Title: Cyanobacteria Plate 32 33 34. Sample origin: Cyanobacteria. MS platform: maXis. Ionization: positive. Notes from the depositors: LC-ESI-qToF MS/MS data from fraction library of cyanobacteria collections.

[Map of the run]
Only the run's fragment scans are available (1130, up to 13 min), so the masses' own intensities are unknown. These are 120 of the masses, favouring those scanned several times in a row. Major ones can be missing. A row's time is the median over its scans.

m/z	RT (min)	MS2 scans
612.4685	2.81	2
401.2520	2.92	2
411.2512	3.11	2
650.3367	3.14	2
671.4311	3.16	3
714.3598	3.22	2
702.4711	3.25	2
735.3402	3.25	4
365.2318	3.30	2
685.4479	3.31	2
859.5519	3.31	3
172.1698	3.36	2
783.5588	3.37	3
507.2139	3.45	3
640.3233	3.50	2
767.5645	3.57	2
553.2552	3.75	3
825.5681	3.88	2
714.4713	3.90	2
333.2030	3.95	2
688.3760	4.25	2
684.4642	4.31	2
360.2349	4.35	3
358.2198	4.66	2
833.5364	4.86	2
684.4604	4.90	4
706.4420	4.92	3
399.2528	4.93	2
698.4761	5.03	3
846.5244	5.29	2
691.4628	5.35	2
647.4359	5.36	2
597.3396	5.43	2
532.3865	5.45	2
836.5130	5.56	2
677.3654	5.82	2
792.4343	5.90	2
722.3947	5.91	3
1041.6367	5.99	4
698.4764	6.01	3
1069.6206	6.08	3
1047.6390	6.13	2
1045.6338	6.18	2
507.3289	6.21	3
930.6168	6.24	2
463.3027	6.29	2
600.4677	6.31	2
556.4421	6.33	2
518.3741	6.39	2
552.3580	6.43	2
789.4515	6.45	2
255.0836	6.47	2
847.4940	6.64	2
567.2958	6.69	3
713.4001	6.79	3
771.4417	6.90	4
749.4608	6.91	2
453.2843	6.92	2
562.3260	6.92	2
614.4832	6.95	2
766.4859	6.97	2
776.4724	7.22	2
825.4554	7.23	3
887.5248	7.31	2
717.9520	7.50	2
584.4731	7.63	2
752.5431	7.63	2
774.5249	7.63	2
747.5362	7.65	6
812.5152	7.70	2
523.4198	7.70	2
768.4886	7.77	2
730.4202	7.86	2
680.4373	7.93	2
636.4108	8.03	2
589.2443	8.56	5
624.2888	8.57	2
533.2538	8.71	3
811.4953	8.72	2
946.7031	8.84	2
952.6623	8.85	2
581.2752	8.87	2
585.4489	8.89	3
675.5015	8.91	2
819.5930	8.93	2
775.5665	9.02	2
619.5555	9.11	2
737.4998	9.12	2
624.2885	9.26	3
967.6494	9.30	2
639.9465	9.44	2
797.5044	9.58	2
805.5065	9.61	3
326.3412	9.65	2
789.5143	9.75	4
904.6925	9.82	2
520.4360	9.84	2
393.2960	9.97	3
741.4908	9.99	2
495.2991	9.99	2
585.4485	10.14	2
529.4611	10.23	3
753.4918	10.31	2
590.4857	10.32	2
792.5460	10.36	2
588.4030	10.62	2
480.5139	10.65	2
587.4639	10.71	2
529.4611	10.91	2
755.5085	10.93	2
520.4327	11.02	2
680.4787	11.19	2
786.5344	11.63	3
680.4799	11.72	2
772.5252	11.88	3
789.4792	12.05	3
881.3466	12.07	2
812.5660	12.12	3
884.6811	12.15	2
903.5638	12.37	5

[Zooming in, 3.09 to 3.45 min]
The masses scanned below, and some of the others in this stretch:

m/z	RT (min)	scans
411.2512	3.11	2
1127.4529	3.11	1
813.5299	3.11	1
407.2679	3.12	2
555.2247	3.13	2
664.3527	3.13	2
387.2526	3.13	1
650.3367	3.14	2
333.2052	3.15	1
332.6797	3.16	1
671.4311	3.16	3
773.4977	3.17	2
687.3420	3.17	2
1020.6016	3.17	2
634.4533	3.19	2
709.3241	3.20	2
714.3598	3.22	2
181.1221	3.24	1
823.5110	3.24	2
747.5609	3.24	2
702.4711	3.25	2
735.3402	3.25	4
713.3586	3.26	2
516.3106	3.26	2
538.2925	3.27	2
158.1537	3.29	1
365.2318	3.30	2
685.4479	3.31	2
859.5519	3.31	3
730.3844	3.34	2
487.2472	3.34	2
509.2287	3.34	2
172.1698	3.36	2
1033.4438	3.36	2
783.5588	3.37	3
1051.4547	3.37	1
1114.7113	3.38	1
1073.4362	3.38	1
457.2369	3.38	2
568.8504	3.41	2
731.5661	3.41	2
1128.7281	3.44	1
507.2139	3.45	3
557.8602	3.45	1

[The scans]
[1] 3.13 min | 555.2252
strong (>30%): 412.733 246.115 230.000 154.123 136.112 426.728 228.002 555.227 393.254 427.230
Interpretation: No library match. No formula scored well. Low-mass fragments fit 136.112 C9H14N+.

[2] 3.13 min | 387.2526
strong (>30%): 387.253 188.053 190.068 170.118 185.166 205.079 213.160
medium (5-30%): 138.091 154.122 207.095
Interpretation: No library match. No formula scored well.

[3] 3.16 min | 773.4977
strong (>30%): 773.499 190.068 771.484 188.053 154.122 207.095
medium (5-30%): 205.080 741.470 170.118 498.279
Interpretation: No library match. No formula scored well. Mass differences fit CH4O to 741.470. Low-mass fragments fit 170.118 C9H16NO2+.

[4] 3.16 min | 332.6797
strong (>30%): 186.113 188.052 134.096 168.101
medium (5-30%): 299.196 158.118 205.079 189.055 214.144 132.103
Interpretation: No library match. No formula scored well. Low-mass fragments fit 132.103 C6H14NO2+.

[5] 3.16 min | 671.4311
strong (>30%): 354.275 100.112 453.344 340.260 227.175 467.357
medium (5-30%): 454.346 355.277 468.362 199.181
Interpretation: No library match. No formula scored well. Low-mass fragments fit 100.112 C6H14N+.

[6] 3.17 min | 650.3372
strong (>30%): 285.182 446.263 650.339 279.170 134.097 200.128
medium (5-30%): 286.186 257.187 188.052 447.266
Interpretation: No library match. No formula scored well. Low-mass fragments fit 134.097 C9H12N+.

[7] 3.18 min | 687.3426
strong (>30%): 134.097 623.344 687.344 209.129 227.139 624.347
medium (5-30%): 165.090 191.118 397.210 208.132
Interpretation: Best ion formula, uncertain: C35H51N4O8S+.
Annotated peaks: 134.097 = C9H12N+ | 165.090 = C10H13O2+ | 191.118 = C11H15N2O+ | 209.129 = C11H17N2O2+ | 227.139 = C11H19N2O3+ | 687.344 = precursor

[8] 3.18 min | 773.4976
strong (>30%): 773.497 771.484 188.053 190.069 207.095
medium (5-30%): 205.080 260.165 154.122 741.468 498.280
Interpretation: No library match. No formula scored well. Mass differences fit CH4O to 741.468.

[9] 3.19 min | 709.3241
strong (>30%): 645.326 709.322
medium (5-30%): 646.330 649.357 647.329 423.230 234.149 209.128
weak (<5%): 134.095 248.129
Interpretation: Best ion formula, uncertain: C35H50N4NaO8S+. This ion alone may not settle the call.
Annotated peaks: 209.128 = C11H17N2O2+ | 234.149 = C14H20NO2+ | 248.129 = C14H18NO3+ | 649.357 = C34H50N4NaO7+ | 709.322 = precursor

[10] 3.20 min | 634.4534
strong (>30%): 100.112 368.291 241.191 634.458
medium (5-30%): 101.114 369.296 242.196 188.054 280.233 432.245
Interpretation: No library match. No formula scored well. Low-mass fragments fit 100.112 C6H14N+.

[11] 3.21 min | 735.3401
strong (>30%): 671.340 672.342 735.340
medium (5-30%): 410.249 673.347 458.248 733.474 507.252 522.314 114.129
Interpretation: Best ion formula, uncertain: C37H52N4NaO8S+. This ion alone may not settle the call.

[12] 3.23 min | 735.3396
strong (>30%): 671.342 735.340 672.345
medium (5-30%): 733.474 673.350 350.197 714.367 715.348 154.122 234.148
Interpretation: Ion C37H52N4NaO8S+, likely [M+Na]+ of C37H52N4O8S; structure open. This ion alone may not settle the call.
Annotated peaks: 154.122 = C9H16NO+ | 350.197 = C19H28NO5+ | 735.340 = precursor

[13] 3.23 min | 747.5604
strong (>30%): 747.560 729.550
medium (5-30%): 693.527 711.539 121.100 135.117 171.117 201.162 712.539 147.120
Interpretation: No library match. No formula scored well. Mass differences fit H2O to 729.550, 2 H2O to 711.539, 3 H2O to 693.527. Low-mass fragments fit 171.117 C13H15+, 135.117 C10H15+.

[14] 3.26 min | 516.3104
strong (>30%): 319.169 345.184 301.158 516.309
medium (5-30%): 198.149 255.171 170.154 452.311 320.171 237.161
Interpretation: Ion C25H46N3O6S+, likely [M+H]+ of C25H45N3O6S; structure open.
Annotated peaks: 170.154 = C10H20NO+ | 198.149 = C11H20NO2+ | 237.161 = C13H21N2O2+ | 255.171 = C13H23N2O3+ | 301.158 = C14H25N2O3S+ | 319.169 = C14H27N2O4S+ | 345.184 = C16H29N2O4S+ | 452.311 = C24H42N3O5+ | 516.309 = precursor
Possible structures for C25H45N3O6S [M+H]+ (probability): Carmaphycin A, CCCCCC(=O)NC(C(=O)NC(CC[S+](C)[O-])C(=O)NC(CC(C)C)C(=O)C1(C)CO1)C(C)C 25% | not listed 75%

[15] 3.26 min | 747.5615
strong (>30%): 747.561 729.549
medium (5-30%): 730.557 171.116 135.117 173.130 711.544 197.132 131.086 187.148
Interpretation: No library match. No formula scored well. Mass differences fit H2O to 729.549. Low-mass fragments fit 171.116 C13H15+, 135.117 C10H15+, 131.086 C10H11+.

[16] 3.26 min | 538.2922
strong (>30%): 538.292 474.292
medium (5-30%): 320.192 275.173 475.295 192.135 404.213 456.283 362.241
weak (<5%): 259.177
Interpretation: Comes out with scan 14, and together they fit one molecule, C25H45N3O6S, as [M+H]+ there and [M+Na]+ here. Level 3: C25H45N3O6S | [M+Na]+ | Carmaphycin A or isomer | CCCCCC(=O)NC(C(=O)NC(CCS(C)=O)C(=O)NC(CC(C)C)C(=O)C1(C)CO1)C(C)C.
Annotated peaks: 259.177 = C14H24N2NaO+ | 275.173 = C14H24N2NaO2+ | 320.192 = C15H27N3NaO3+ | 474.292 = C24H41N3NaO5+ | 538.292 = precursor

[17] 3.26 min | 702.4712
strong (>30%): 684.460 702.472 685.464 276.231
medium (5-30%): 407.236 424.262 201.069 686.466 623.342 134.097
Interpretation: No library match. Tentative formulas, best first: C39H64N3O8+ 0.15. Mass differences fit H2O to 684.460. Low-mass fragments fit 134.097 C9H12N+.

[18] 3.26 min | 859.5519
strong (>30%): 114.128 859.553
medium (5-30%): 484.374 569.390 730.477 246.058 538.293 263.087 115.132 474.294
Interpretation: Ion C45H75N6O10+, likely [M+H]+ of C45H74N6O10; structure open.
Annotated peaks: 114.128 = C7H16N+ | 246.058 = C4H12N3O9+ | 484.374 = C26H50N3O5+ | 538.293 = C30H40N3O6+ | 859.553 = precursor

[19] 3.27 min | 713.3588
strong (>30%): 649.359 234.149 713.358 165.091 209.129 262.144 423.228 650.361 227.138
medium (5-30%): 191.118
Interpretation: Elutes with scan 12, and the two masses fit one molecule, C37H52N4O8S, as [M+Na]+ there and [M+H]+ here. The ion is then C37H53N4O8S+.
Annotated peaks: 165.091 = C10H13O2+ | 191.118 = C11H15N2O+ | 209.129 = C11H17N2O2+ | 227.138 = C11H19N2O3+ | 234.149 = C14H20NO2+ | 262.144 = C15H20NO3+ | 713.358 = precursor

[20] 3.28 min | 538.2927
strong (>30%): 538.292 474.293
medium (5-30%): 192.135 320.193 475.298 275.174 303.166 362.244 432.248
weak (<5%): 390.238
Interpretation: Appears at about the same time as scan 14, and together they fit one molecule, C25H45N3O6S, as [M+H]+ there and [M+Na]+ here. Formula C25H45N3O6S, ion [M+Na]+. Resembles Carmaphycin A (CCCCCC(=O)NC(C(=O)NC(CCS(C)=O)C(=O)NC(CC(C)C)C(=O)C1(C)CO1)C(C)C) but not peak for peak; possibly an isomer.
Annotated peaks: 303.166 = C15H24N2NaO3+ | 320.193 = C15H27N3NaO3+ | 474.293 = C24H41N3NaO5+ | 538.292 = precursor

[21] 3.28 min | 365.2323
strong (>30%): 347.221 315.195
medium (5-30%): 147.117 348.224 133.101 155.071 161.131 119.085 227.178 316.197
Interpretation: Ion C21H33O5+, likely [M+H]+ of C21H32O5; structure open.
Annotated peaks: 119.085 = C9H11+ | 133.101 = C10H13+ | 147.117 = C11H15+ | 155.071 = C8H11O3+ | 161.131 = C12H17+ | 227.178 = C17H23+ | 315.195 = C20H27O3+ | 347.221 = C21H31O4+

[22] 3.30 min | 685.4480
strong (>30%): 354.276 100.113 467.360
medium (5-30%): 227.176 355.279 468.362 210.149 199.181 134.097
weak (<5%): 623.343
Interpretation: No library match. No formula scored well. Low-mass fragments fit 134.097 C9H12N+, 100.113 C6H14N+.

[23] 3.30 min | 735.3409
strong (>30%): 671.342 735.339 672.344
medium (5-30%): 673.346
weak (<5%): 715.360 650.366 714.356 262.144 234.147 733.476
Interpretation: Ion C37H52N4NaO8S+, likely [M+Na]+ of C37H52N4O8S; structure open. This ion alone may not settle the call.

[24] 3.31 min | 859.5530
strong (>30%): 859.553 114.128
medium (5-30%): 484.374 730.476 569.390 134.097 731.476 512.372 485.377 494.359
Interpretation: Ion C45H75N6O10+, likely [M+H]+ of C45H74N6O10; structure open. Class: Peptidomimetics.
Annotated peaks: 114.128 = C7H16N+ | 134.097 = C9H12N+ | 484.374 = C26H50N3O5+ | 494.359 = C27H48N3O5+ | 859.553 = precursor

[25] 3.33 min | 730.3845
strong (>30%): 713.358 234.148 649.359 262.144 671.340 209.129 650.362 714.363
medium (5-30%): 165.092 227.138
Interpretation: Ion C37H56N5O8S+, likely [M+NH4]+ of C37H52N4O8S; structure open.
Annotated peaks: 165.092 = C10H13O2+ | 209.129 = C11H17N2O2+ | 227.138 = C11H19N2O3+ | 234.148 = C14H20NO2+ | 262.144 = C15H20NO3+ | 671.340 = C36H51N2O8S+ | 713.358 = C37H53N4O8S+

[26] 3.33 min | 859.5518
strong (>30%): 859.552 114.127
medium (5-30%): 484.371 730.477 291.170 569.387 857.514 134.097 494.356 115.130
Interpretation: Ion C45H75N6O10+, likely [M+H]+ of C45H74N6O10; structure open. Class: Peptidomimetics.
Annotated peaks: 114.127 = C7H16N+ | 134.097 = C9H12N+ | 291.170 = C16H23N2O3+ | 859.552 = precursor

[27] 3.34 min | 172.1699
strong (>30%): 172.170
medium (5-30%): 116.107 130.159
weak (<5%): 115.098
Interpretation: Ion C10H22NO+, likely [M+H]+ of C10H21NO; structure open.
Annotated peaks: 116.107 = C6H14NO+ | 130.159 = C8H20N+ | 172.170 = precursor
Possible structures for C10H21NO [M+H]+ (probability): N,N-Dibutylacetamide, CCCCN(CCCC)C(C)=O 37% | not listed 63%

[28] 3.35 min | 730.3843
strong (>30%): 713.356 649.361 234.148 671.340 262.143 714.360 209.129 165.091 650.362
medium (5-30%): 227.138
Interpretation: Ion C37H56N5O8S+, likely [M+NH4]+ of C37H52N4O8S; structure open.
Annotated peaks: 165.091 = C10H13O2+ | 209.129 = C11H17N2O2+ | 227.138 = C11H19N2O3+ | 234.148 = C14H20NO2+ | 262.143 = C15H20NO3+ | 671.340 = C36H51N2O8S+ | 713.356 = C37H53N4O8S+

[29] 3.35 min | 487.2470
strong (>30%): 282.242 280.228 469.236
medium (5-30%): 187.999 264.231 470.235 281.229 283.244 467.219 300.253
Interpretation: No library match. Tentative formulas, best first: C23H39N2O7S+ 0.46. Mass differences fit H2O to 469.236.

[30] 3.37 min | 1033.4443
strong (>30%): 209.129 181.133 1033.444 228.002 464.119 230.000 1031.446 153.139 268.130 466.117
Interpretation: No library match. No formula scored well. Low-mass fragments fit 153.139 C9H17N2+.

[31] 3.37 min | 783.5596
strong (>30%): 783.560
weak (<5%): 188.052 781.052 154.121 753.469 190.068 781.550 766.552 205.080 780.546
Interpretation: Best ion formula, uncertain: C42H80NaO11+. This ion alone may not settle the call.

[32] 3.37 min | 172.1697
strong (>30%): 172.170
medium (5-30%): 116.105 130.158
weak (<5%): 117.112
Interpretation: Ion formula C10H22NO+; adduct and structure open. This scan alone may not settle the call.

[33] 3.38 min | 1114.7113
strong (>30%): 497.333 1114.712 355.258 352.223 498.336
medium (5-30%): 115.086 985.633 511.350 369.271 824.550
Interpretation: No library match. No formula scored well. Low-mass fragments fit 115.086 C5H11N2O+.

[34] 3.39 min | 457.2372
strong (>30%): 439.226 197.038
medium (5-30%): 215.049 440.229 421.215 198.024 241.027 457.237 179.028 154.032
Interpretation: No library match. Tentative formulas, best first: C22H37N2O6S+ 0.34. Mass differences fit H2O to 439.226, 2 H2O to 421.215.

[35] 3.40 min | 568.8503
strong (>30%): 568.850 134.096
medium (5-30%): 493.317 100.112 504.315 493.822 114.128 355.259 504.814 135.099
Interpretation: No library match. No formula scored well. Low-mass fragments fit 134.096 C9H12N+, 114.128 C7H16N+, 100.112 C6H14N+.

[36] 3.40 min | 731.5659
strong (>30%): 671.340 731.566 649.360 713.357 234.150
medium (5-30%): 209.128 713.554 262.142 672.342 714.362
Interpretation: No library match. No formula scored well. Mass differences fit H2O to 713.554.

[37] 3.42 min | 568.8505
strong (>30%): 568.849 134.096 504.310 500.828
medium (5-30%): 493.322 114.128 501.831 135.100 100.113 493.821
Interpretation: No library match. No formula scored well. Low-mass fragments fit 134.096 C9H12N+, 114.128 C7H16N+, 100.113 C6H14N+.

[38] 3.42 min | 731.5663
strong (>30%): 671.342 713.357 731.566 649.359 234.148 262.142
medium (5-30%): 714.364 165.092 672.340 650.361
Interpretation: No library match. No formula scored well.

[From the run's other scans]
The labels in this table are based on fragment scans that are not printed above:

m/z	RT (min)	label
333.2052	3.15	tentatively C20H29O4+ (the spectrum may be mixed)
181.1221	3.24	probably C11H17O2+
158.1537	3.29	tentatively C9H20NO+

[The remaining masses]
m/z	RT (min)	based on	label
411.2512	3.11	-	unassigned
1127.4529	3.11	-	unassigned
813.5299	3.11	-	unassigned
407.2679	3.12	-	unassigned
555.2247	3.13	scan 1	unassigned
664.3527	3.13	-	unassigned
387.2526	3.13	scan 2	unassigned
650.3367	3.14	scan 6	unassigned
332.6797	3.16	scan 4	unassigned
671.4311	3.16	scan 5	unassigned
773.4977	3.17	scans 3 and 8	unassigned
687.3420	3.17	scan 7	tentatively C35H51N4O8S+
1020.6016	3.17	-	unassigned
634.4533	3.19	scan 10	unassigned
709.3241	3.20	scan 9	tentatively C35H50N4NaO8S+
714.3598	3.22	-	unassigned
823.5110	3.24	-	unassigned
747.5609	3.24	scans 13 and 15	unassigned
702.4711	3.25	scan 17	unassigned
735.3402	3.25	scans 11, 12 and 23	probably C37H52N4O8S [M+Na]+
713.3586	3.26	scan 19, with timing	probably [M+H]+ of the molecule that gives 730.3844 (C37H52N4O8S)
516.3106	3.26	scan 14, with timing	probably [M+H]+ of the molecule that gives 538.2925 (tentatively Carmaphycin A or an isomer)
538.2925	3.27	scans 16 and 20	tentatively Carmaphycin A or an isomer, C25H45N3O6S [M+Na]+
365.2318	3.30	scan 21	probably C21H32O5 [M+H]+
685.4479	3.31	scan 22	unassigned
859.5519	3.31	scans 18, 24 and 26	probably C45H74N6O10 [M+H]+
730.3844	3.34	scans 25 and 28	probably C37H52N4O8S [M+NH4]+
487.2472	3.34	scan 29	unassigned
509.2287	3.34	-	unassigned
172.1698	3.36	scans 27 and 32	probably C10H21NO [M+H]+
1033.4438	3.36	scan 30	unassigned
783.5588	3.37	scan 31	tentatively C42H80NaO11+
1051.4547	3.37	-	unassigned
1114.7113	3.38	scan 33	unassigned
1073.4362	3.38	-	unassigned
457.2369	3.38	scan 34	unassigned
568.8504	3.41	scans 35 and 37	unassigned
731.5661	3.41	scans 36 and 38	unassigned
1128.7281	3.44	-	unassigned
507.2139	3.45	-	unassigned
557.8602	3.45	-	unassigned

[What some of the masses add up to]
- At 3.27 min, 2 masses probably come from one molecule, tentatively Carmaphycin A or an isomer (C25H45N3O6S): 538.2925 [M+Na]+ and 516.3106 [M+H]+.
- At 3.34 min, 2 masses probably come from one molecule, C37H52N4O8S: 730.3844 [M+NH4]+ and 713.3586 [M+H]+.